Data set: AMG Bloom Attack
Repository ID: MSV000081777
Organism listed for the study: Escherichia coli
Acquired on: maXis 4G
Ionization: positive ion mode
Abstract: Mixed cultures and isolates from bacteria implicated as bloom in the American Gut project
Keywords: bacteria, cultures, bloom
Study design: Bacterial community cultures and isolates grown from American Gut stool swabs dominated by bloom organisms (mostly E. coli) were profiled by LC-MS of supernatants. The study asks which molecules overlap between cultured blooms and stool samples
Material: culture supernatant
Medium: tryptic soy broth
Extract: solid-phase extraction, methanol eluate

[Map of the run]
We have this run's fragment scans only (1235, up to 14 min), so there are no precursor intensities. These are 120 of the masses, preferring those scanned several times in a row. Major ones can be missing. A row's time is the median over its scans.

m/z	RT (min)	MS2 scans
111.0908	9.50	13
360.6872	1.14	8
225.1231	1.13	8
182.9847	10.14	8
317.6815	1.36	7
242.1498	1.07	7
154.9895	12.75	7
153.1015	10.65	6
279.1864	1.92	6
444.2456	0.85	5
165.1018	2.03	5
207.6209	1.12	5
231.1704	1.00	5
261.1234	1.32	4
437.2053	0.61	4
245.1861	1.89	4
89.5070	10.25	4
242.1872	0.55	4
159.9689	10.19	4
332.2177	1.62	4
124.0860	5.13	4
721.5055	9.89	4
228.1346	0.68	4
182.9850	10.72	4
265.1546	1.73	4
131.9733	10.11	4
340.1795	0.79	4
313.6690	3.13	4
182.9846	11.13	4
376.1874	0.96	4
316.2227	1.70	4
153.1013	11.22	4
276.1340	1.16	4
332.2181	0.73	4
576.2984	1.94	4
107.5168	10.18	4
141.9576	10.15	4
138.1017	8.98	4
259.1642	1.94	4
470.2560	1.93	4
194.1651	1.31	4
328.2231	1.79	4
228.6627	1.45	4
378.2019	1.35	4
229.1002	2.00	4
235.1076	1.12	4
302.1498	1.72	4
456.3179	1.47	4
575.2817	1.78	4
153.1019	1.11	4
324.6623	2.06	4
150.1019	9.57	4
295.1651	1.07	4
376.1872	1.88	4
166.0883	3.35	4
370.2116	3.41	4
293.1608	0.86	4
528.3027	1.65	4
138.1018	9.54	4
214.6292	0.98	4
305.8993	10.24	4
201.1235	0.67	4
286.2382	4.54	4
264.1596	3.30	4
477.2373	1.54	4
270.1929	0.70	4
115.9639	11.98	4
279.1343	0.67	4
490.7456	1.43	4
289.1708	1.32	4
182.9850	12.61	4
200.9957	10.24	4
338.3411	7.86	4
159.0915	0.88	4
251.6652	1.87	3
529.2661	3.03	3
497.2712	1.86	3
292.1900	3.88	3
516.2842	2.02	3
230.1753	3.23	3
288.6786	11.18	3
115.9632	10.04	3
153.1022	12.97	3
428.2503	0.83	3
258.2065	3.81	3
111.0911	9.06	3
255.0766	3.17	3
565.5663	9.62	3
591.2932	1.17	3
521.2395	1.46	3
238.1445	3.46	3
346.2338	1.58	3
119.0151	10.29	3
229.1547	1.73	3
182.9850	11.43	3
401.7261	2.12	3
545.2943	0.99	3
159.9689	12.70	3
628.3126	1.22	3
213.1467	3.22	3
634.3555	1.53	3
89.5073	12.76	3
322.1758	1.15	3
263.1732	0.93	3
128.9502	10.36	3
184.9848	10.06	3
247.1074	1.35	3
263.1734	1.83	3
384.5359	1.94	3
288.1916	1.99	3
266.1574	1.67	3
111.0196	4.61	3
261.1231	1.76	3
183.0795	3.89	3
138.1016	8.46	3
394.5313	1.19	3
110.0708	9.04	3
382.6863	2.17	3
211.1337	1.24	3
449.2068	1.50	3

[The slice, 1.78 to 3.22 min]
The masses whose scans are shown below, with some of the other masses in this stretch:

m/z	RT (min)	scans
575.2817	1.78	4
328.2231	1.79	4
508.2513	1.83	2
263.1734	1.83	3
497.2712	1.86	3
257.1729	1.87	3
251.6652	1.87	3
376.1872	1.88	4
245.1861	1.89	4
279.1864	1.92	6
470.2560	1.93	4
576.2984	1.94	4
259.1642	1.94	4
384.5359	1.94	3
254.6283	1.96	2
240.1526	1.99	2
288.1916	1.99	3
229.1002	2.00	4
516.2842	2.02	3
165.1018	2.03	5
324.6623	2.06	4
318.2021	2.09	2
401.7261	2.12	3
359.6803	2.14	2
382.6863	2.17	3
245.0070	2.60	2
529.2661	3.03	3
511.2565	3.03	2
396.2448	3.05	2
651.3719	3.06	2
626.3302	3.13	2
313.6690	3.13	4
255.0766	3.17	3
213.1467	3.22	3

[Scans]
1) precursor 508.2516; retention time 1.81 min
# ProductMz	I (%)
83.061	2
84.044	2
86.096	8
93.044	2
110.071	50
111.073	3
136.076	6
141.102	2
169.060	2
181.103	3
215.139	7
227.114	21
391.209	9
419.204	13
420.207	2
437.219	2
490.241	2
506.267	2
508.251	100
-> Ion C22H34N7O7+, likely [M+H]+ of C22H33N7O7; structure open.
Candidates for C22H33N7O7 [M+H]+, with the chance of each: CCC(C)C(NC(=O)CNC(=O)C1CCC(=O)N1)C(=O)NC(Cc1cnc[nH]1)C(=O)NC(C)C(=O)O (in silico) (0.21); none of these (0.79)
Peak formulas, by exact mass: m/z 83.061 C4H7N2+; m/z 84.044 C4H6NO+; m/z 86.096 C5H12N+; m/z 110.071 C5H8N3+; m/z 136.076 C8H10NO+; m/z 215.139 C10H19N2O3+; m/z 391.209 C18H27N6O4+; m/z 419.204 C19H27N6O5+ loss of C3H7NO2; m/z 490.241 C22H32N7O6+ loss of H2O; m/z 508.251 C22H34N7O7+ precursor

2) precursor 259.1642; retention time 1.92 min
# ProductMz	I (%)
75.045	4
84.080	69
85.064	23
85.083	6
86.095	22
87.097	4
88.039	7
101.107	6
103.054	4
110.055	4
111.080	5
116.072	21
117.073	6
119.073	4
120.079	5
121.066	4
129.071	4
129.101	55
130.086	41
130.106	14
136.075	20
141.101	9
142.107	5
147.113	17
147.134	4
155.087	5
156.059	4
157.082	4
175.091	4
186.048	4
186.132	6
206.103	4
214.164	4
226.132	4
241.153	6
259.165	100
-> Ion formula C12H23N2O4+; adduct and structure open. Class: Carboxylic acids and derivatives.
Peak formulas, by exact mass: m/z 75.045 C3H7O2+; m/z 84.080 C5H10N+; m/z 85.064 C5H9O+; m/z 86.095 C5H12N+; m/z 88.039 C3H6NO2+; m/z 101.107 C5H13N2+; m/z 103.054 C8H7+; m/z 111.080 C7H11O+; m/z 116.072 C5H10NO2+; m/z 120.079 C8H10N+; m/z 129.071 C10H9+; m/z 129.101 C6H13N2O+; m/z 130.086 C6H12NO2+; m/z 136.075 C8H10NO+; m/z 141.101 C7H13N2O+; m/z 147.113 C6H15N2O2+; m/z 241.153 C12H21N2O3+ loss of H2O; m/z 259.165 C12H23N2O4+ precursor

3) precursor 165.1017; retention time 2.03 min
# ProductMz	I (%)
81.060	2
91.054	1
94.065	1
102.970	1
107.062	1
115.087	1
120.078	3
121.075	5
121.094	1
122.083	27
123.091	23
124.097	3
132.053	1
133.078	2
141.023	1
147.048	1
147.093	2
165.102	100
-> Ion C9H13N2O+, likely [M+H]+ of C9H12N2O; structure open. Class: Diazines.
Peak formulas, by exact mass: m/z 91.054 C7H7+ loss of C2H6N2O; m/z 121.075 C7H9N2+ loss of C2H4O; m/z 123.091 C7H11N2+ loss of C2H2O; m/z 165.102 C9H13N2O+ precursor

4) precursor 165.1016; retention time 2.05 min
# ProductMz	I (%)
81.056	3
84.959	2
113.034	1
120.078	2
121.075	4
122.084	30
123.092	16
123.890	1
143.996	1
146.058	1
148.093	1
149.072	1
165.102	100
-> Ion C9H13N2O+, likely [M+H]+ of C9H12N2O; structure open. Class: Diazines.
Peak formulas, by exact mass: m/z 121.075 C7H9N2+ loss of C2H4O; m/z 123.092 C7H11N2+ loss of C2H2O; m/z 165.102 C9H13N2O+ precursor

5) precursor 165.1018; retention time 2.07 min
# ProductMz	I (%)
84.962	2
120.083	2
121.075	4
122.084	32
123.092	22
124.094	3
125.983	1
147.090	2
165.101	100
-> Ion C9H13N2O+, likely [M+H]+ of C9H12N2O; structure open. Class: Diazines.
Peak formulas, by exact mass: m/z 121.075 C7H9N2+ loss of C2H4O; m/z 123.092 C7H11N2+ loss of C2H2O; m/z 147.090 C9H11N2+ loss of H2O; m/z 165.101 C9H13N2O+ precursor

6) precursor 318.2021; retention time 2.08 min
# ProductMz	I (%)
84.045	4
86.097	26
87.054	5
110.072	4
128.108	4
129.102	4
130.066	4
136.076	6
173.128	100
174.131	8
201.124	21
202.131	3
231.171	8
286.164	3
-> Ion C14H28N3O5+, likely [M+H]+ of C14H27N3O5; structure open. Class: Carboxylic acids and derivatives.
Candidates for C14H27N3O5 [M+H]+, with the chance of each: Ser-Leu-Val, CC(C)CC(NC(=O)C(N)CO)C(=O)NC(C(=O)O)C(C)C (0.19); Ser-Ile-Val, CCC(C)C(NC(=O)C(N)CO)C(=O)NC(C(=O)O)C(C)C (0.11); none of these (0.70)
Peak formulas, by exact mass: m/z 86.097 C5H12N+; m/z 87.054 C3H7N2O+; m/z 129.102 C6H13N2O+; m/z 136.076 C8H10NO+; m/z 173.128 C8H17N2O2+; m/z 201.124 C9H17N2O3+; m/z 231.171 C11H23N2O3+ loss of C3H5NO2

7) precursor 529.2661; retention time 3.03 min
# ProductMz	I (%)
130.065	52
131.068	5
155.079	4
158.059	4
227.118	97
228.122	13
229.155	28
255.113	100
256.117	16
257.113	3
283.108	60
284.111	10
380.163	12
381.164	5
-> Ion formula C27H37N4O7+; adduct and structure open. Another ion of the same compound would help confirm this.
Peak formulas, by exact mass: m/z 130.065 C9H8N+; m/z 227.118 C14H15N2O+; m/z 229.155 C11H21N2O3+; m/z 255.113 C15H15N2O2+; m/z 283.108 C16H15N2O3+

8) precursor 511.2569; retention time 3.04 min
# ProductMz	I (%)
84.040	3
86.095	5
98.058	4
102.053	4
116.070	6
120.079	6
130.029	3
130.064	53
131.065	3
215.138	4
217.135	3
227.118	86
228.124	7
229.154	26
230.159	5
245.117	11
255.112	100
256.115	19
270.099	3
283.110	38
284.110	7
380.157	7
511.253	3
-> Ion C27H35N4O6+, likely [M+H]+ of C27H34N4O6; structure open.
Peak formulas, by exact mass: m/z 86.095 C5H12N+; m/z 116.070 C5H10NO2+; m/z 120.079 C8H10N+; m/z 130.064 C9H8N+; m/z 215.138 C10H19N2O3+; m/z 227.118 C14H15N2O+; m/z 229.154 C11H21N2O3+; m/z 245.117 C15H17O3+; m/z 255.112 C15H15N2O2+; m/z 284.110 C13H18NO6+; m/z 380.157 C21H22N3O4+; m/z 511.253 C27H35N4O6+ precursor

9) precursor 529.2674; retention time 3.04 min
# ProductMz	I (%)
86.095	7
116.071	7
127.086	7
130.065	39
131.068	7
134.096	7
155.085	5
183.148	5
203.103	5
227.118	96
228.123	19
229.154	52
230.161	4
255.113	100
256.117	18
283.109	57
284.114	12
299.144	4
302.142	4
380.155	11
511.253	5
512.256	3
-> Ion formula C27H37N4O7+; adduct and structure open. Another ion of the same compound would help confirm this.
Peak formulas, by exact mass: m/z 86.095 C5H12N+; m/z 116.071 C5H10NO2+; m/z 127.086 C6H11N2O+; m/z 130.065 C9H8N+; m/z 134.096 C9H12N+; m/z 155.085 C12H11+; m/z 183.148 C10H19N2O+; m/z 203.103 C8H15N2O4+; m/z 227.118 C14H15N2O+; m/z 229.154 C11H21N2O3+; m/z 255.113 C15H15N2O2+; m/z 511.253 C27H35N4O6+ loss of H2O

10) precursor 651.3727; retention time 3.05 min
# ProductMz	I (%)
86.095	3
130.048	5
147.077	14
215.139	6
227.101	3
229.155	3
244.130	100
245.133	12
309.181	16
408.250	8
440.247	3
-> Ion C31H51N6O9+, likely [M+H]+ of C31H50N6O9; structure open.
Peak formulas, by exact mass: m/z 147.077 C5H11N2O3+; m/z 215.139 C10H19N2O3+; m/z 244.130 C10H18N3O4+

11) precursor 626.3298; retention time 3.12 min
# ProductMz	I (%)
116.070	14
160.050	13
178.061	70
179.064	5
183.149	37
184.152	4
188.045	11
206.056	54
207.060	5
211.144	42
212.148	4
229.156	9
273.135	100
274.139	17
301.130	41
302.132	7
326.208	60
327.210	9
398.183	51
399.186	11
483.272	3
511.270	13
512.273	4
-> Ion C31H44N7O7+, likely [M+H]+ of C31H43N7O7; structure open. Class: Carboxylic acids and derivatives.
Peak formulas, by exact mass: m/z 116.070 C5H10NO2+; m/z 160.050 C8H6N3O+; m/z 178.061 C8H8N3O2+; m/z 183.149 C10H19N2O+; m/z 188.045 C9H6N3O2+; m/z 206.056 C9H8N3O3+; m/z 211.144 C11H19N2O2+; m/z 398.183 C20H24N5O4+

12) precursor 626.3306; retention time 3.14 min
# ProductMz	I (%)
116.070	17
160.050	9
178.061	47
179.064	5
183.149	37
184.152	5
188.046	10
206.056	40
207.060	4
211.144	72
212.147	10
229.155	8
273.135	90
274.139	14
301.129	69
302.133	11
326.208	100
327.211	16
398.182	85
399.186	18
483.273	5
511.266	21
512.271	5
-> Ion C31H44N7O7+, likely [M+H]+ of C31H43N7O7; structure open. Class: Carboxylic acids and derivatives.
Peak formulas, by exact mass: m/z 116.070 C5H10NO2+; m/z 160.050 C8H6N3O+; m/z 178.061 C8H8N3O2+; m/z 183.149 C10H19N2O+; m/z 188.046 C9H6N3O2+; m/z 206.056 C9H8N3O3+; m/z 211.144 C11H19N2O2+; m/z 229.155 C11H21N2O3+; m/z 398.182 C20H24N5O4+

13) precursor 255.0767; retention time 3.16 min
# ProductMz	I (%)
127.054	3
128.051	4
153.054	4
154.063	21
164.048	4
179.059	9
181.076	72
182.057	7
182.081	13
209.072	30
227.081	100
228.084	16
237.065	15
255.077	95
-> Level 3: related to the [M+H]+ ion of 11-Hydroxycanthin-6-one, O=c1cccc2c1c1cc[nH]c3ccc(=O)n2c31, with +H2O (+18.0106 Da). Ion formula C14H11N2O3+. Treat the relationship as a lead only.
Peak formulas, by exact mass: m/z 127.054 C10H7+; m/z 179.059 C12H7N2+ loss of C2H4O3; m/z 181.076 C12H9N2+ loss of C2H2O3; m/z 209.072 C13H9N2O+ loss of CH2O2; m/z 227.081 C13H11N2O2+ loss of CO; m/z 237.065 C14H9N2O2+ loss of H2O; m/z 255.077 C14H11N2O3+ precursor

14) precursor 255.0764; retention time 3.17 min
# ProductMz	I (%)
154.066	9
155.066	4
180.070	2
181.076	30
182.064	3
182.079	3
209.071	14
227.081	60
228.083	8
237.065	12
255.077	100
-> Ion formula C14H11N2O3+; adduct and structure open.
Peak formulas, by exact mass: m/z 154.066 C11H8N+; m/z 181.076 C12H9N2+ loss of C2H2O3; m/z 209.071 C13H9N2O+ loss of CH2O2; m/z 227.081 C13H11N2O2+ loss of CO; m/z 237.065 C14H9N2O2+ loss of H2O; m/z 255.077 C14H11N2O3+ precursor

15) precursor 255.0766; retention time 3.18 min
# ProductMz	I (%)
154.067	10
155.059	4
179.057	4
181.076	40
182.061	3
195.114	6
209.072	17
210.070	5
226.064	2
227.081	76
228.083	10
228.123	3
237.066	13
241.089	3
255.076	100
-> Ion C14H11N2O3+, likely [M+H]+ of C14H10N2O3; structure open.
Candidates for C14H10N2O3 [M+H]+, with the chance of each: 9H-Pyrido(3,4-b)indole-3-carboxylic acid, 1-acetyl-, CC(=O)c1nc(C(=O)O)cc2c1[nH]c1ccccc12 (0.15); O=C(O)c1cc2c([nH]c3ccccc32)c(C=CO)n1 (in silico) (0.10); none of these (0.75)
Peak formulas, by exact mass: m/z 155.059 C10H7N2+; m/z 181.076 C12H9N2+ loss of C2H2O3; m/z 182.061 C12H8NO+ loss of C2H3NO2; m/z 209.072 C13H9N2O+ loss of CH2O2; m/z 227.081 C13H11N2O2+ loss of CO; m/z 237.066 C14H9N2O2+ loss of H2O; m/z 255.076 C14H11N2O3+ precursor

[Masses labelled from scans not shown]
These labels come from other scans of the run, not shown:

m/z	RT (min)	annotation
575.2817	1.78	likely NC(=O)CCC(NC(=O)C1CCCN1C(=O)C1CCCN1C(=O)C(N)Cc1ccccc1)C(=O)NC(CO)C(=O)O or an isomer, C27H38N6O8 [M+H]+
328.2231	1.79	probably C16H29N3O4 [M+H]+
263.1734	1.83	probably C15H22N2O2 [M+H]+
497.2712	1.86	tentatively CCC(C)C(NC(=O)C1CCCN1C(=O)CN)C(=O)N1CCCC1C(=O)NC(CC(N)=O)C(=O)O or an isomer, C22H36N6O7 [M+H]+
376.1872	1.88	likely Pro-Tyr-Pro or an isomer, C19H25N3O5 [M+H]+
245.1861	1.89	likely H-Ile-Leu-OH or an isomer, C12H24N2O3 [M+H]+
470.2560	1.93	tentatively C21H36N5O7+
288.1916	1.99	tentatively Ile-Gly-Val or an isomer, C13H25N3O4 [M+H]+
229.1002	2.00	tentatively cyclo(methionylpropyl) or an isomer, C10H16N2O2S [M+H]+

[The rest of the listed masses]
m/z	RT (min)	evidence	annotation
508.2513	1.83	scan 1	probably C22H33N7O7 [M+H]+
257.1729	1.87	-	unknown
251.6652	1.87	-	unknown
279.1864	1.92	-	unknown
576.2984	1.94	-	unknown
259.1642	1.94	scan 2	C12H23N2O4+
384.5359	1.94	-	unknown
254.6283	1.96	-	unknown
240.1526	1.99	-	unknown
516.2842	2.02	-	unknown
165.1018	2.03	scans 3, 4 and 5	probably C9H12N2O [M+H]+
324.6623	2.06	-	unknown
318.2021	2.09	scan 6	probably C14H27N3O5 [M+H]+
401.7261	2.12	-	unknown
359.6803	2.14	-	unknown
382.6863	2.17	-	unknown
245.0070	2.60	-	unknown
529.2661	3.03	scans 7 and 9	probably C27H37N4O7+
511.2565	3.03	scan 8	probably C27H34N4O6 [M+H]+
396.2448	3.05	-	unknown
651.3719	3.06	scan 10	probably C31H50N6O9 [M+H]+
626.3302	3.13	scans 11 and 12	probably C31H43N7O7 [M+H]+
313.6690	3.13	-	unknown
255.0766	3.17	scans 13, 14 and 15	probably C14H10N2O3 [M+H]+
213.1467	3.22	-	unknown